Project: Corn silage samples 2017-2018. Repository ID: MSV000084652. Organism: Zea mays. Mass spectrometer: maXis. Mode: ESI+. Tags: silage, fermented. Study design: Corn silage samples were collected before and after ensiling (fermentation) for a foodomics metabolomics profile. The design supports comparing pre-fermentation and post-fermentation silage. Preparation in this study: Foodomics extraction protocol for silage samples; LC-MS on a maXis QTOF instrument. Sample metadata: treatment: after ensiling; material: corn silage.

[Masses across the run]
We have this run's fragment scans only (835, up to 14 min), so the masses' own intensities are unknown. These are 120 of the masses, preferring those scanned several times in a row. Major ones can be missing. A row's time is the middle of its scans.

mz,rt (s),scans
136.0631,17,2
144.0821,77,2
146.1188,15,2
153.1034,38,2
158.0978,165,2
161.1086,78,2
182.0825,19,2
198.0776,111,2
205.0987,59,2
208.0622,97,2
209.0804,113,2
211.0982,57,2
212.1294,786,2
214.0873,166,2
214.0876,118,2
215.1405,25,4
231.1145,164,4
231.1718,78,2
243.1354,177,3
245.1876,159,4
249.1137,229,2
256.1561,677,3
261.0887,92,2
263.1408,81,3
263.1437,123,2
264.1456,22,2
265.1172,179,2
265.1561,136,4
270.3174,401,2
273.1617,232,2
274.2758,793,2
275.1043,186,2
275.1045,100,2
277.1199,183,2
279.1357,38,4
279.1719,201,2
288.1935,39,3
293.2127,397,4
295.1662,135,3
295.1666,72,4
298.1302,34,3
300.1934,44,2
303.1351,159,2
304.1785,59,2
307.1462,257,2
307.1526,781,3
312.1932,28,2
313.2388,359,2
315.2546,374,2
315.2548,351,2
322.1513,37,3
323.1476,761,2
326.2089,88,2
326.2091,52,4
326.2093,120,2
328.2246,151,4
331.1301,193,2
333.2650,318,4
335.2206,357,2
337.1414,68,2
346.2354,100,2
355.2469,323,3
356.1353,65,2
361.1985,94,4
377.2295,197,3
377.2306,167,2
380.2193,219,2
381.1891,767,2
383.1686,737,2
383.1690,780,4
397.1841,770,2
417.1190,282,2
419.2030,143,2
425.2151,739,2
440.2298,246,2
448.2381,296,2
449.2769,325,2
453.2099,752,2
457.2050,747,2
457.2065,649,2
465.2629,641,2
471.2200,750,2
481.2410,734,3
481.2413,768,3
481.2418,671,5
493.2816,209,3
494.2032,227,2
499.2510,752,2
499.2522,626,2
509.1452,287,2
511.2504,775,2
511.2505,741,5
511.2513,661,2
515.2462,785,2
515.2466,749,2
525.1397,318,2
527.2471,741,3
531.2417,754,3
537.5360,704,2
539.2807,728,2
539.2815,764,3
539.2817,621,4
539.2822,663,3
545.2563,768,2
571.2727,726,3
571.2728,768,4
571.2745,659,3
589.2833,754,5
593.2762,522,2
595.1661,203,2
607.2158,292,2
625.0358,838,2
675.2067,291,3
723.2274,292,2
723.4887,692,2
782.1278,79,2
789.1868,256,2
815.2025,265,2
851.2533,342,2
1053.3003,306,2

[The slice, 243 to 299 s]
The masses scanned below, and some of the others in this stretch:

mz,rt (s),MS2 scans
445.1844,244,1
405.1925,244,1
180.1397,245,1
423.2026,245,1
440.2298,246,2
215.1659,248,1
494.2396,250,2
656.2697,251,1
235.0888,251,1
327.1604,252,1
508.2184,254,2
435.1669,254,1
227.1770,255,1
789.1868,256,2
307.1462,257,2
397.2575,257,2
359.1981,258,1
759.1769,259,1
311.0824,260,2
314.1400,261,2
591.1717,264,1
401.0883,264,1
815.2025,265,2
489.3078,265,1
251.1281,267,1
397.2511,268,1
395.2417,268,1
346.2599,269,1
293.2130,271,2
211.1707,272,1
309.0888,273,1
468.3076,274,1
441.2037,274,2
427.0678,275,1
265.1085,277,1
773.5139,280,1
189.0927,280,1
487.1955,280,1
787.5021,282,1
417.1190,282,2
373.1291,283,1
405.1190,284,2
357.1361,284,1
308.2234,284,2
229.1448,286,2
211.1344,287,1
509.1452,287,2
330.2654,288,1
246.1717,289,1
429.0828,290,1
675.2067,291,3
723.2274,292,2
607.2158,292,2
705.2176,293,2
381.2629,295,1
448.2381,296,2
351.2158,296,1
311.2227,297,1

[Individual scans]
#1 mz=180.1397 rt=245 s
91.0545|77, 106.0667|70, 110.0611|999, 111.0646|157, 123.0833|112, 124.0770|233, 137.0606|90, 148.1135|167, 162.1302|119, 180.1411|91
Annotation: Tentative composition C11H18NO+.
Annotated peaks:
- 91.0545: C7H7+ loss of C4H11NO
- 106.0667: C7H8N+ loss of C4H10O
- 110.0611: C6H8NO+ loss of C5H10
- 124.0770: C7H10NO+ loss of C4H8
- 148.1135: C10H14N+ loss of CH4O
- 162.1302: C11H16N+ loss of H2O
- 180.1411: C11H18NO+ precursor

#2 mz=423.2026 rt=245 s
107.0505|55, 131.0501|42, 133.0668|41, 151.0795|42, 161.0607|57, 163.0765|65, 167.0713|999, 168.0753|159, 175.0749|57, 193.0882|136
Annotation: Tentatively 5,5'-Dimethoxysecoisolariciresinol, COc1cc(CC(CO)C(CO)Cc2cc(OC)c(O)c(OC)c2)cc(OC)c1O (C22H30O8, [M+H]+). Class: Dibenzylbutane lignans.
Annotated peaks:
- 107.0505: C7H7O+
- 131.0501: C9H7O+
- 133.0668: C9H9O+
- 161.0607: C10H9O2+
- 163.0765: C10H11O2+
- 167.0713: C9H11O3+
- 193.0882: C11H13O3+
Candidates for C22H30O8 [M+H]+, with the chance of each:
- 5,5'-Dimethoxysecoisolariciresinol, COc1cc(CC(CO)C(CO)Cc2cc(OC)c(O)c(OC)c2)cc(OC)c1O 0.54
- COc1cc(CC(O)C(O)CC(O)CCc2cc(OC)c(O)c(OC)c2)ccc1O 0.04
- other 0.42

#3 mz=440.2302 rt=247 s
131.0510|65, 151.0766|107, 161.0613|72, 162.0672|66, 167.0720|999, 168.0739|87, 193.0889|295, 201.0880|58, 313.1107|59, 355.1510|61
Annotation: Appears at about the same time as scan 2, and together they fit one molecule, C22H30O8, as [M+H]+ there and [M+NH4]+ here. So this ion is probably C22H34NO8+.
Annotated peaks:
- 131.0510: C9H7O+
- 151.0766: C9H11O2+
- 161.0613: C10H9O2+
- 167.0720: C9H11O3+
- 193.0889: C11H13O3+
Candidates for C22H30O8 [M+NH4]+, with the chance of each:
- 5,5'-Dimethoxysecoisolariciresinol, COc1cc(CC(CO)C(CO)Cc2cc(OC)c(O)c(OC)c2)cc(OC)c1O 0.23
- other 0.77

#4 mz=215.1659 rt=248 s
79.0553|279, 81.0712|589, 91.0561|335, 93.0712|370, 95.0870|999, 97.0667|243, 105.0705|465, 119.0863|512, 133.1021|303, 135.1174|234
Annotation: Level 3: related to the [M+H]+ ion of 12-Hydroxy lauric acid, O=C(O)CCCCCCCCCCCO, with -H2 (-2.0157 Da). That gives C12H22O3 ([M+H]+). Treat the relationship as a lead only.
Annotated peaks:
- 79.0553: C6H7+
- 81.0712: C6H9+
- 91.0561: C7H7+
- 93.0712: C7H9+
- 95.0870: C7H11+
- 97.0667: C6H9O+
- 105.0705: C8H9+
- 119.0863: C9H11+
- 133.1021: C10H13+
- 135.1174: C10H15+

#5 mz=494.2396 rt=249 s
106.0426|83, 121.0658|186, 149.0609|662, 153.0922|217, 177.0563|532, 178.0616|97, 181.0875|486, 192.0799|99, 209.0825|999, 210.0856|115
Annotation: Likely formula C25H32O9 ([M+NH4]+, ion C25H36NO9+).
Annotated peaks:
- 121.0658: C8H9O+
- 149.0609: C9H9O2+
- 153.0922: C9H13O2+
- 177.0563: C10H9O3+
- 181.0875: C10H13O3+
- 209.0825: C11H13O4+
Candidates for C25H32O9 [M+NH4]+, with the chance of each:
- COc1cc(C(OC(C)=O)C(C)Oc2c(OC)cc(C=CCO)cc2OC)cc(OC)c1OC 0.12
- other 0.88

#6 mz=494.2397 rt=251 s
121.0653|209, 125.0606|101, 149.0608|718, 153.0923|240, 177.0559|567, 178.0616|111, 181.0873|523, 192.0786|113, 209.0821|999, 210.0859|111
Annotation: Likely formula C25H32O9 ([M+NH4]+, ion C25H36NO9+).
Annotated peaks:
- 121.0653: C8H9O+
- 125.0606: C7H9O2+
- 149.0608: C9H9O2+
- 153.0923: C9H13O2+
- 177.0559: C10H9O3+
- 181.0873: C10H13O3+
- 192.0786: C11H12O3+•
- 209.0821: C11H13O4+
Candidates for C25H32O9 [M+NH4]+, with the chance of each:
- COc1cc(C(OC(C)=O)C(C)Oc2c(OC)cc(C=CCO)cc2OC)cc(OC)c1OC 0.12
- other 0.88

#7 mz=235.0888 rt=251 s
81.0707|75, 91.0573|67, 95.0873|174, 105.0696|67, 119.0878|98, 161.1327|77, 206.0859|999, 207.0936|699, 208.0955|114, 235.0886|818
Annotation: Likely formula C15H10N2O ([M+H]+, ion C15H11N2O+).
Annotated peaks:
- 206.0859: C14H10N2+•
- 207.0936: C14H11N2+ loss of CO
- 235.0886: C15H11N2O+ precursor
Candidates for C15H10N2O [M+H]+, with the chance of each:
- 1-(furan-2-yl)-9H-pyrido[3,4-b]indole, c1coc(-c2nccc3c2[nH]c2ccccc23)c1 0.06
- 1-(furan-3-yl)-9H-pyrido[3,4-b]indole, c1ccc2c(c1)[nH]c1c(-c3ccoc3)nccc12 0.06
- 2,10-dihydropyrrolo[2,3-a]carbazole-3-carbaldehyde, O=CC1=c2ccc3c([nH]c4ccccc43)c2=NC1 0.06
- 3,6-dihydropyrrolo[2,3-c]carbazole-1-carbaldehyde, O=Cc1c[nH]c2ccc3[nH]c4ccccc4c3c12 0.05
- C1=COn2ccc3c4ccccc4nc-3c2C=C1 0.03
- other 0.74

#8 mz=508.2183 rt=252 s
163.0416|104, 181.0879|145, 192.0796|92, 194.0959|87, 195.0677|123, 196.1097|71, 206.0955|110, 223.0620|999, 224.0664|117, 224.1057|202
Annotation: Likely formula C25H30O10 ([M+NH4]+, ion C25H34NO10+).
Annotated peaks:
- 163.0416: C9H7O3+
- 181.0879: C10H13O3+
- 195.0677: C10H11O4+
- 206.0955: C12H14O3+•
- 223.0620: C11H11O5+
- 224.1057: C12H16O4+•

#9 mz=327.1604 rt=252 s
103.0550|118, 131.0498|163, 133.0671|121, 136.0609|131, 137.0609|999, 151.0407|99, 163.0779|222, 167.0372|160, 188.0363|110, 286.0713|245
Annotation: Composition C20H23O4+; not identified further.
Annotated peaks:
- 103.0550: C8H7+
- 131.0498: C9H7O+
- 133.0671: C9H9O+
- 137.0609: C8H9O2+
- 151.0407: C8H7O3+
- 163.0779: C10H11O2+
Candidates for C20H26O6 [M+H-2H2O]+, with the chance of each:
- Secoisolariciresinol, COc1cc(CC(CO)C(CO)Cc2ccc(O)c(OC)c2)ccc1O 0.28
- other 0.72

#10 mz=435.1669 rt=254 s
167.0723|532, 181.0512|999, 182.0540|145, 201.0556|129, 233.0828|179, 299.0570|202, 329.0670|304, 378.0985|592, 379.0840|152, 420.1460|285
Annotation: Likely formula C22H26O9 ([M+H]+, ion C22H27O9+).
Annotated peaks:
- 167.0723: C9H11O3+
- 181.0512: C9H9O4+
- 201.0556: C12H9O3+
- 233.0828: C13H13O4+
- 378.0985: C18H18O9+•
- 420.1460: C21H24O9+•
Candidates for C22H26O9 [M+H]+, with the chance of each:
- Ciwujiatone, COc1cc(C(=O)C2COC(c3cc(OC)c(O)c(OC)c3)C2CO)cc(OC)c1O 0.36
- other 0.64

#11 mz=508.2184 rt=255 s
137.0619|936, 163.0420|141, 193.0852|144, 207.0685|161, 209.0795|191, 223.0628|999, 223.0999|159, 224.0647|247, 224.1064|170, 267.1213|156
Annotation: Likely formula C25H30O10 ([M+NH4]+, ion C25H34NO10+). A better scan would help confirm this.
Annotated peaks:
- 137.0619: C8H9O2+
- 207.0685: C11H11O4+
- 223.0628: C11H11O5+
- 223.0999: C12H15O4+
- 224.1064: C12H16O4+•
- 267.1213: C21H15+

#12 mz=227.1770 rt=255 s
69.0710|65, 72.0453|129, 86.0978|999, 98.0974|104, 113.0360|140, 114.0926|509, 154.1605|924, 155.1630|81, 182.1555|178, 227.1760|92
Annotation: Composition C12H23N2O2+; not identified further.
Annotated peaks:
- 69.0710: C5H9+
- 72.0453: C3H6NO+
- 86.0978: C5H12N+
- 98.0974: C6H12N+
- 113.0360: C4H5N2O2+
- 114.0926: C6H12NO+
- 154.1605: C10H20N+ loss of C2H3NO2
- 182.1555: C11H20NO+ loss of CH3NO
- 227.1760: C12H23N2O2+ precursor

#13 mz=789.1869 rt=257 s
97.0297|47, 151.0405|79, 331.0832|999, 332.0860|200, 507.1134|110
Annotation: Likely formula C36H36O20 ([M+H]+, ion C36H37O20+).
Annotated peaks:
- 97.0297: C5H5O2+
- 151.0405: C8H7O3+
- 331.0832: C17H15O7+

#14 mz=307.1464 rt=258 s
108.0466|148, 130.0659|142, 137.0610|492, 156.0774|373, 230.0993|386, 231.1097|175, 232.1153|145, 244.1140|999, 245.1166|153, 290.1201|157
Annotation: Tentative composition C19H19N2O2+.
Annotated peaks:
- 130.0659: C9H8N+
- 137.0610: C8H9O2+
- 230.0993: C17H12N+ loss of C2H7NO2
- 232.1153: C17H14N+ loss of C2H5NO2
- 244.1140: C18H14N+ loss of CH5NO2
- 290.1201: C19H16NO2+ loss of NH3
Candidates for C19H18N2O2 [M+H]+, with the chance of each:
- O=C(O)C1Cc2c([nH]c3ccccc23)C(Cc2ccccc2)N1 0.08
- NC1CCc2c(-c3ccccc3)n(CC(=O)O)c3cccc1c23 0.07
- Cc1ccc(C2NC(C(=O)O)Cc3c2[nH]c2ccccc32)cc1 0.06
- other 0.79

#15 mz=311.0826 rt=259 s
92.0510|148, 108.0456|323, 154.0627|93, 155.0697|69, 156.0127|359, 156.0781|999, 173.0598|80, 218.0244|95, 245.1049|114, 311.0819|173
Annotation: Likely Sulfadimethoxine, COc1cc(NS(=O)(=O)c2ccc(N)cc2)nc(OC)n1 (C12H14N4O4S, [M+H]+). Class: Benzene and substituted derivatives.
Annotated peaks:
- 92.0510: C6H6N+ (*c1ccc(N)cc1)
- 108.0456: C6H6NO+
- 154.0627: C6H8N3O2+ (*Nc1cc(OC)nc(OC)n1)
- 156.0127: C6H6NO2S+ (*S(=O)(=O)c1ccc(N)cc1)
- 156.0781: C6H10N3O2+ (*Nc1cc(OC)nc(OC)n1)
- 218.0244: C6H8N3O4S+ (*S(=O)(=O)Nc1cc(OC)nc(OC)n1)
- 245.1049: C12H13N4O2+ loss of H2O2S
- 311.0819: C12H15N4O4S+ precursor
Candidates for C12H14N4O4S [M+H]+, with the chance of each:
- Sulfadimethoxine, COc1cc(NS(=O)(=O)c2ccc(N)cc2)nc(OC)n1 0.79
- sulphamoprine, COc1cc(OC)nc(NS(=O)(=O)c2ccc(N)cc2)n1 0.09
- Sulfadoxine, COc1ncnc(NS(=O)(=O)c2ccc(N)cc2)c1OC 0.05
- other 0.07

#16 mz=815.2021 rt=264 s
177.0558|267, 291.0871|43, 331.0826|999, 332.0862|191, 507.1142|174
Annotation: COc1cc(-c2cc(=O)c3c(O)cc(OC4OC(C(=O)O)C(O)C(O)C4OC4OC(COC(=O)C=Cc5ccc(O)cc5)C(O)C(O)C4O)cc3o2)cc(OC)c1O or a close isomer (C38H38O20, [M+H]+). Class: Flavonoids.
Annotated peaks:
- 177.0558: C10H9O3+
- 291.0871: C15H15O6+
- 331.0826: C17H15O7+

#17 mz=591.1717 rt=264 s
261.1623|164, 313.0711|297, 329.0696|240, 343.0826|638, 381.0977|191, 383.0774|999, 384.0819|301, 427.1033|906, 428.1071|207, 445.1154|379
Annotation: Level 3: related to the [M+H]+ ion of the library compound, CC1OC(c2c(O)cc3oc(-c4ccc(O)cc4)cc(=O)c3c2O)C(OC2OC(C)C(O)C(O)C2O)C(O)C1=O, with +CH2O (+30.0106 Da). Ion C28H31O14+, neutral C28H30O14. Treat the relationship as a lead only.
Annotated peaks:
- 329.0696: C17H13O7+
- 343.0826: C18H15O7+
- 381.0977: C21H17O7+
- 383.0774: C20H15O8+
- 427.1033: C22H19O9+
- 445.1154: C22H21O10+

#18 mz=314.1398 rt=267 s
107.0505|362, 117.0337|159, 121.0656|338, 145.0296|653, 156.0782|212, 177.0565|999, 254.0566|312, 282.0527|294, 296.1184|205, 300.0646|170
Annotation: Composition C18H20NO4+; not identified further. Class: Cinnamic acids and derivatives.
Annotated peaks:
- 107.0505: C7H7O+
- 117.0337: C8H5O+
- 121.0656: C8H9O+
- 145.0296: C9H5O2+
- 177.0565: C10H9O3+

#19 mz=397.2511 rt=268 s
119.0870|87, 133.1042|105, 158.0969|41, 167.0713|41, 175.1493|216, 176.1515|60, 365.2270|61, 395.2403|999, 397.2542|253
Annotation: Tentative composition C24H33N2O3+. Some main peaks are unassigned, so the spectrum may be mixed.

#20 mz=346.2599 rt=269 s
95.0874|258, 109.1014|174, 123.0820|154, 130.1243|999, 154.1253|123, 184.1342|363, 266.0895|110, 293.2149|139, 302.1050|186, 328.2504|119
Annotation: Tentative composition C18H36NO5+.
Annotated peaks:
- 95.0874: C7H11+
- 109.1014: C8H13+
- 123.0820: C8H11O+
- 130.1243: C7H16NO+
- 154.1253: C9H16NO+
- 184.1342: C10H18NO2+
- 293.2149: C18H29O3+ loss of 2 H2O + NH3
- 328.2504: C18H34NO4+ loss of H2O

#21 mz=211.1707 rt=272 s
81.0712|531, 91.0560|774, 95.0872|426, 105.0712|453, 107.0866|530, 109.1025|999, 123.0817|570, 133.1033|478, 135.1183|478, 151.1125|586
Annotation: Composition C13H23O2+; not identified further.
Annotated peaks:
- 81.0712: C6H9+
- 91.0560: C7H7+
- 95.0872: C7H11+
- 105.0712: C8H9+
- 107.0866: C8H11+
- 109.1025: C8H13+
- 123.0817: C8H11O+ loss of C5H12O
- 133.1033: C10H13+
- 135.1183: C10H15+ loss of C3H8O2
- 151.1125: C10H15O+ loss of C3H8O

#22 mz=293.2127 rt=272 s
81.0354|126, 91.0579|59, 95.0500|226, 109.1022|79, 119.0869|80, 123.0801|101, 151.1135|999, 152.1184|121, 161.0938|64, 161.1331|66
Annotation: Likely formula C18H28O3 ([M+H]+, ion C18H29O3+).
Annotated peaks:
- 81.0354: C5H5O+
- 95.0500: C6H7O+
- 109.1022: C8H13+
- 119.0869: C9H11+
- 151.1135: C10H15O+
- 161.1331: C12H17+

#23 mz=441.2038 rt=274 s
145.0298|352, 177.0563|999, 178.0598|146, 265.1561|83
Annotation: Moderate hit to Diferuloyl putrescine, c1cc(C=CC(=O)NCCCCNC(=O)C=Cc2ccc(O)c(OC)c2)cc(OC)c1O; C24H28N2O6 as [M+H]+. The formula is firmer than the structure. Compound class: Benzenoids > Phenols.
Annotated peaks:
- 145.0298: C9H5O2+
- 177.0563: C10H9O3+
- 265.1561: C14H21N2O3+

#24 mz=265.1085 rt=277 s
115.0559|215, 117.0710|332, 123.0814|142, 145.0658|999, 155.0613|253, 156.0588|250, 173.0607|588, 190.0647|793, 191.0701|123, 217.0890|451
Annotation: Composition C14H17O5+; not identified further.
Annotated peaks:
- 115.0559: C9H7+
- 117.0710: C9H9+
- 123.0814: C8H11O+
- 145.0658: C10H9O+
- 156.0588: C11H8O+•
- 173.0607: C11H9O2+ loss of C3H8O3
- 190.0647: C11H10O3+•
- 217.0890: C13H13O3+ loss of CH4O2
Candidates, with the chance of each:
- COC(=O)C=CC=Cc1cc(OC)c(O)c(OC)c1 as [M+H]+ 0.06
- COc1cc(C2OCC3C(O)OCC23)cc(OC)c1O as [M+H-H2O]+ 0.05
- other 0.89

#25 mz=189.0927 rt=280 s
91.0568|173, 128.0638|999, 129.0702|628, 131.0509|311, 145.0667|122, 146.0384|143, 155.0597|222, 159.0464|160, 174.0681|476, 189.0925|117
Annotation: Composition C12H13O2+; not identified further.
Annotated peaks:
- 128.0638: C10H8+•
- 129.0702: C10H9+ loss of C2H4O2
- 131.0509: C9H7O+ loss of C3H6O
- 145.0667: C10H9O+ loss of C2H4O
- 146.0384: C9H6O2+•
- 159.0464: C10H7O2+ loss of C2H6
- 174.0681: C11H10O2+•
- 189.0925: C12H13O2+ precursor

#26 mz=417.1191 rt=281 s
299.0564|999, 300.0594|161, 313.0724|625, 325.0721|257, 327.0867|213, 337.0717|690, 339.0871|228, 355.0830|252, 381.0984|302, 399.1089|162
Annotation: [M+H]+ of C21H20O9; a weak lead is CC1OC(c2c(O)cc(O)c3c(=O)cc(-c4ccc(O)c(O)c4)oc23)CC(O)C1O or something close to it. Class: Flavonoids.
Annotated peaks:
- 299.0564: C16H11O6+
- 313.0724: C17H13O6+
- 325.0721: C18H13O6+ loss of C3H8O3
- 337.0717: C19H13O6+
- 339.0871: C19H15O6+ loss of C2H6O3
- 355.0830: C19H15O7+ loss of C2H6O2
- 381.0984: C21H17O7+ loss of 2 H2O
- 399.1089: C21H19O8+ loss of H2O
Candidates for C21H20O9 [M+H]+, with the chance of each:
- CC1OC(c2c(O)cc(O)c3c(=O)cc(-c4ccc(O)c(O)c4)oc23)CC(O)C1O 0.13
- CC1OC(c2c(O)cc3oc(-c4ccc(O)c(O)c4)cc(=O)c3c2O)CC(O)C1O 0.04
- other 0.83

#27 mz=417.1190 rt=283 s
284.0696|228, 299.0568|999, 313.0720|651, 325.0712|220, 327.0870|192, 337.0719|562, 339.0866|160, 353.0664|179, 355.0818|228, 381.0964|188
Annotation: Likely formula C21H20O9 ([M+H]+, ion C21H21O9+).
Annotated peaks:
- 284.0696: C16H12O5+•
- 299.0568: C16H11O6+
- 313.0720: C17H13O6+
- 327.0870: C18H15O6+ loss of C3H6O3
- 337.0719: C19H13O6+
- 353.0664: C19H13O7+
Candidates for C21H20O9 [M+H]+, with the chance of each:
- CC1OC(c2c(O)cc(O)c3c(=O)cc(-c4ccc(O)c(O)c4)oc23)CC(O)C1O 0.13
- CC1OC(c2c(O)cc3oc(-c4ccc(O)c(O)c4)cc(=O)c3c2O)CC(O)C1O 0.04
- other 0.83

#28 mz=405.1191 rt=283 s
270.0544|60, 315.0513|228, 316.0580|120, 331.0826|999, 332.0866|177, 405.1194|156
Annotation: Likely formula C20H20O9 ([M+H]+, ion C20H21O9+). Class: Flavonoids.
Annotated peaks:
- 315.0513: C16H11O7+ loss of C4H10O2
- 331.0826: C17H15O7+ loss of C3H6O2
- 405.1194: C20H21O9+ precursor

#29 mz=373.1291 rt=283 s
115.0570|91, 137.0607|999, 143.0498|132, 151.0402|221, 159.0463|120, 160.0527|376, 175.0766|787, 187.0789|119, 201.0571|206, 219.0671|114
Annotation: Likely formula C20H20O7 ([M+H]+, ion C20H21O7+). Class: Lignan lactones.
Annotated peaks:
- 137.0607: C8H9O2+
- 143.0498: C10H7O+
- 151.0402: C8H7O3+
- 159.0463: C10H7O2+
- 160.0527: C10H8O2+•
- 175.0766: C11H11O2+
- 201.0571: C12H9O3+
- 219.0671: C12H11O4+
Candidates for C20H20O7 [M+H]+, with the chance of each:
- COc1cc(C2OC(=O)C3C(c4ccc(O)c(OC)c4)OCC23)ccc1O 0.33
- COc1cc(C2OC(c3ccc(O)c(OC)c3)C3C(=O)OCC23)ccc1O 0.16
- COc1cc(C2c3cc(O)c(OC)cc3C(O)C3COC(=O)C23)ccc1O 0.05
- other 0.46

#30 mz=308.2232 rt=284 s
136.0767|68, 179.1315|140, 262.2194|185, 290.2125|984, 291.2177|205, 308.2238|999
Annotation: Likely formula C18H29NO3 ([M+H]+, ion C18H30NO3+). Class: Pyridines and derivatives.
Annotated peaks:
- 136.0767: C8H10NO+
- 179.1315: C11H17NO+•
- 262.2194: C17H28NO+ loss of CH2O2
- 290.2125: C18H28NO2+ loss of H2O
- 308.2238: C18H30NO3+ precursor

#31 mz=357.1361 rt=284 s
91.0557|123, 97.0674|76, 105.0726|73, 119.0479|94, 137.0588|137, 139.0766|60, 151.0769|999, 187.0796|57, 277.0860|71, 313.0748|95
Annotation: Tentative composition C20H21O6+.
Annotated peaks:
- 91.0557: C7H7+
- 139.0766: C8H11O2+
- 151.0769: C9H11O2+
- 313.0748: C17H13O6+ loss of C3H8

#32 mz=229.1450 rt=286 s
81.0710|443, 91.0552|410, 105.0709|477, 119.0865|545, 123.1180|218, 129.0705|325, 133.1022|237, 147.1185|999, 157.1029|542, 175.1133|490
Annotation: Composition C12H21O4+; not identified further.
Annotated peaks:
- 81.0710: C6H9+
- 91.0552: C7H7+
- 105.0709: C8H9+
- 119.0865: C9H11+
- 123.1180: C9H15+
- 129.0705: C10H9+
- 133.1022: C10H13+
- 147.1185: C11H15+
- 157.1029: C12H13+
- 175.1133: C12H15O+ loss of 3 H2O

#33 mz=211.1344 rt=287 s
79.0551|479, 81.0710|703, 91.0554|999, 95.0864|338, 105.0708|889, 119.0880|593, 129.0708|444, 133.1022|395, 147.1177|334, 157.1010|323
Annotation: Likely formula C12H18O3 ([M+H]+, ion C12H19O3+).
Annotated peaks:
- 79.0551: C6H7+
- 81.0710: C6H9+
- 91.0554: C7H7+
- 95.0864: C7H11+
- 105.0708: C8H9+
- 129.0708: C10H9+
- 133.1022: C10H13+ loss of C2H6O3
- 147.1177: C11H15+ loss of CH2O2 + H2O
Candidates for C12H18O3 [M+H]+, with the chance of each:
- Jasmonic acid, CCC=CCC1C(=O)CCC1CC(=O)O 0.16
- other 0.84

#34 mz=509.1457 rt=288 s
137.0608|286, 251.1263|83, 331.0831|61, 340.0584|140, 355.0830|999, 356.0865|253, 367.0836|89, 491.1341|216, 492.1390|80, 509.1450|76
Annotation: Likely formula C27H24O10 ([M+H]+, ion C27H25O10+).
Annotated peaks:
- 137.0608: C8H9O2+
- 331.0831: C17H15O7+
- 340.0584: C18H12O7+•
- 355.0830: C19H15O7+
- 367.0836: C20H15O7+
- 509.1450: C27H25O10+ precursor
Candidates for C27H24O10 [M+H]+, with the chance of each:
- COc1cc(C2c3c(cc(OC)c(O)c3OC)-c3oc4cc(O)cc(O)c4c(=O)c3C2CO)ccc1O 0.14
- other 0.86

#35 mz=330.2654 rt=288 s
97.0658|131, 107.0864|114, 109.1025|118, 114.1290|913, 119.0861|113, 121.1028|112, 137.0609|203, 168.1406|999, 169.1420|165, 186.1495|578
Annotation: Tentative composition C18H36NO4+.
Annotated peaks:
- 97.0658: C6H9O+
- 107.0864: C8H11+
- 109.1025: C8H13+
- 114.1290: C7H16N+
- 119.0861: C9H11+
- 121.1028: C9H13+
- 137.0609: C8H9O2+
- 168.1406: C10H18NO+
- 186.1495: C10H20NO2+

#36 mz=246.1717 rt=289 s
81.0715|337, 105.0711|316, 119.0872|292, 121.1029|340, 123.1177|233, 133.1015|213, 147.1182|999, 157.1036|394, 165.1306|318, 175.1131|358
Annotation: Composition C12H24NO4+; not identified further.
Annotated peaks:
- 81.0715: C6H9+
- 105.0711: C8H9+
- 119.0872: C9H11+
- 121.1029: C9H13+
- 123.1177: C9H15+
- 133.1015: C10H13+
- 147.1182: C11H15+
- 157.1036: C12H13+
- 175.1131: C12H15O+

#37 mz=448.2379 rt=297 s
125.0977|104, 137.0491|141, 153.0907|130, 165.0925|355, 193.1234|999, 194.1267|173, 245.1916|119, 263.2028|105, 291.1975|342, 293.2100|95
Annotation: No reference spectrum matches. Formula: undetermined. Fragments with one fitting formula: 125.0977 C8H13O+.

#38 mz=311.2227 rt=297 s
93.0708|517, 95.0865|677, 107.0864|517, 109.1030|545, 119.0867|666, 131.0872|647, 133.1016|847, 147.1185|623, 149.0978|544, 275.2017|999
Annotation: Composition C18H31O4+; not identified further. Class: Fatty Acyls.
Annotated peaks:
- 93.0708: C7H9+
- 95.0865: C7H11+
- 107.0864: C8H11+
- 109.1030: C8H13+
- 119.0867: C9H11+
- 131.0872: C10H11+
- 133.1016: C10H13+
- 147.1185: C11H15+
- 149.0978: C10H13O+
- 275.2017: C18H27O2+ loss of 2 H2O

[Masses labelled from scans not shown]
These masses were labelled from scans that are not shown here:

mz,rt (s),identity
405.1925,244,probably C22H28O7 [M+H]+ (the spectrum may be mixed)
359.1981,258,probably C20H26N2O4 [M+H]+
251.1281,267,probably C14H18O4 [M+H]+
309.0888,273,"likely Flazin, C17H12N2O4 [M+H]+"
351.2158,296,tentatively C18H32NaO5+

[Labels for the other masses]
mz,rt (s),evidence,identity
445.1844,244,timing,"probably [M+Na]+ of the molecule that gives 423.2026 (tentatively 5,5'-Dimethoxysecoisolariciresinol)"
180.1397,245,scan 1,tentatively C11H18NO+
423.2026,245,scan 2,"tentatively 5,5'-Dimethoxysecoisolariciresinol, C22H30O8 [M+H]+"
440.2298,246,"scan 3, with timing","probably [M+NH4]+ of the molecule that gives 423.2026 (tentatively 5,5'-Dimethoxysecoisolariciresinol)"
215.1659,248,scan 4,probably C12H22O3 [M+H]+
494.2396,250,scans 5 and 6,probably C25H32O9 [M+NH4]+
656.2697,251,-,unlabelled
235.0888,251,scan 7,probably C15H10N2O [M+H]+
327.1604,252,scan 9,C20H23O4+
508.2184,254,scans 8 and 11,probably C25H30O10 [M+NH4]+
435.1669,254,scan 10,probably C22H26O9 [M+H]+
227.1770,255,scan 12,C12H23N2O2+
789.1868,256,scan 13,probably C36H36O20 [M+H]+
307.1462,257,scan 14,tentatively C19H19N2O2+
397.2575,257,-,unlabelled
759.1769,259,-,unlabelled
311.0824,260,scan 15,"likely Sulfadimethoxine, C12H14N4O4S [M+H]+, often an added standard"
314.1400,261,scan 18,C18H20NO4+
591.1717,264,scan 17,probably C28H30O14 [M+H]+
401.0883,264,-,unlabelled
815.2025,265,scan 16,"COc1cc(-c2cc(=O)c3c(O)cc(OC4OC(C(=O)O)C(O)C(O)C4OC4OC(COC(=O)C=Cc5ccc(O)cc5)C(O)C(O)C4O)cc3o2)cc(OC)c1O or an isomer, C38H38O20 [M+H]+"
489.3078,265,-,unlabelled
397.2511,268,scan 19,tentatively C24H33N2O3+ (the spectrum may be mixed)
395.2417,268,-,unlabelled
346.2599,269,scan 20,tentatively C18H36NO5+
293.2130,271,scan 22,probably C18H28O3 [M+H]+
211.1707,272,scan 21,C13H23O2+
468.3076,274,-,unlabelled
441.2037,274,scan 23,"tentatively Diferuloyl putrescine or an isomer, C24H28N2O6 [M+H]+"
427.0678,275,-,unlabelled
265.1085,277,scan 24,C14H17O5+
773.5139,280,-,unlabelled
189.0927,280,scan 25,C12H13O2+
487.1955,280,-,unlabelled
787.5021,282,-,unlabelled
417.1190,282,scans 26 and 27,"tentatively CC1OC(c2c(O)cc(O)c3c(=O)cc(-c4ccc(O)c(O)c4)oc23)CC(O)C1O or an isomer, C21H20O9 [M+H]+"
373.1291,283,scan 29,probably C20H20O7 [M+H]+
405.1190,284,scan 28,probably C20H20O9 [M+H]+
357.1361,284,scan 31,tentatively C20H21O6+
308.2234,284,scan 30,probably C18H29NO3 [M+H]+
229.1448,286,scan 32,C12H21O4+
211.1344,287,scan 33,probably C12H18O3 [M+H]+
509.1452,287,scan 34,probably C27H24O10 [M+H]+
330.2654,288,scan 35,tentatively C18H36NO4+
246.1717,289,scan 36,C12H24NO4+
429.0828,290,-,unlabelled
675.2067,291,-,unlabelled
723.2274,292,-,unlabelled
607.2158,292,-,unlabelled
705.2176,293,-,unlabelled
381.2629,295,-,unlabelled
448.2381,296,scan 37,unlabelled
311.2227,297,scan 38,C18H31O4+

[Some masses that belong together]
- At 245 s, 3 masses probably come from one molecule, tentatively 5,5'-Dimethoxysecoisolariciresinol (C22H30O8): 423.2026 [M+H]+, 445.1844 [M+Na]+ and 440.2298 [M+NH4]+.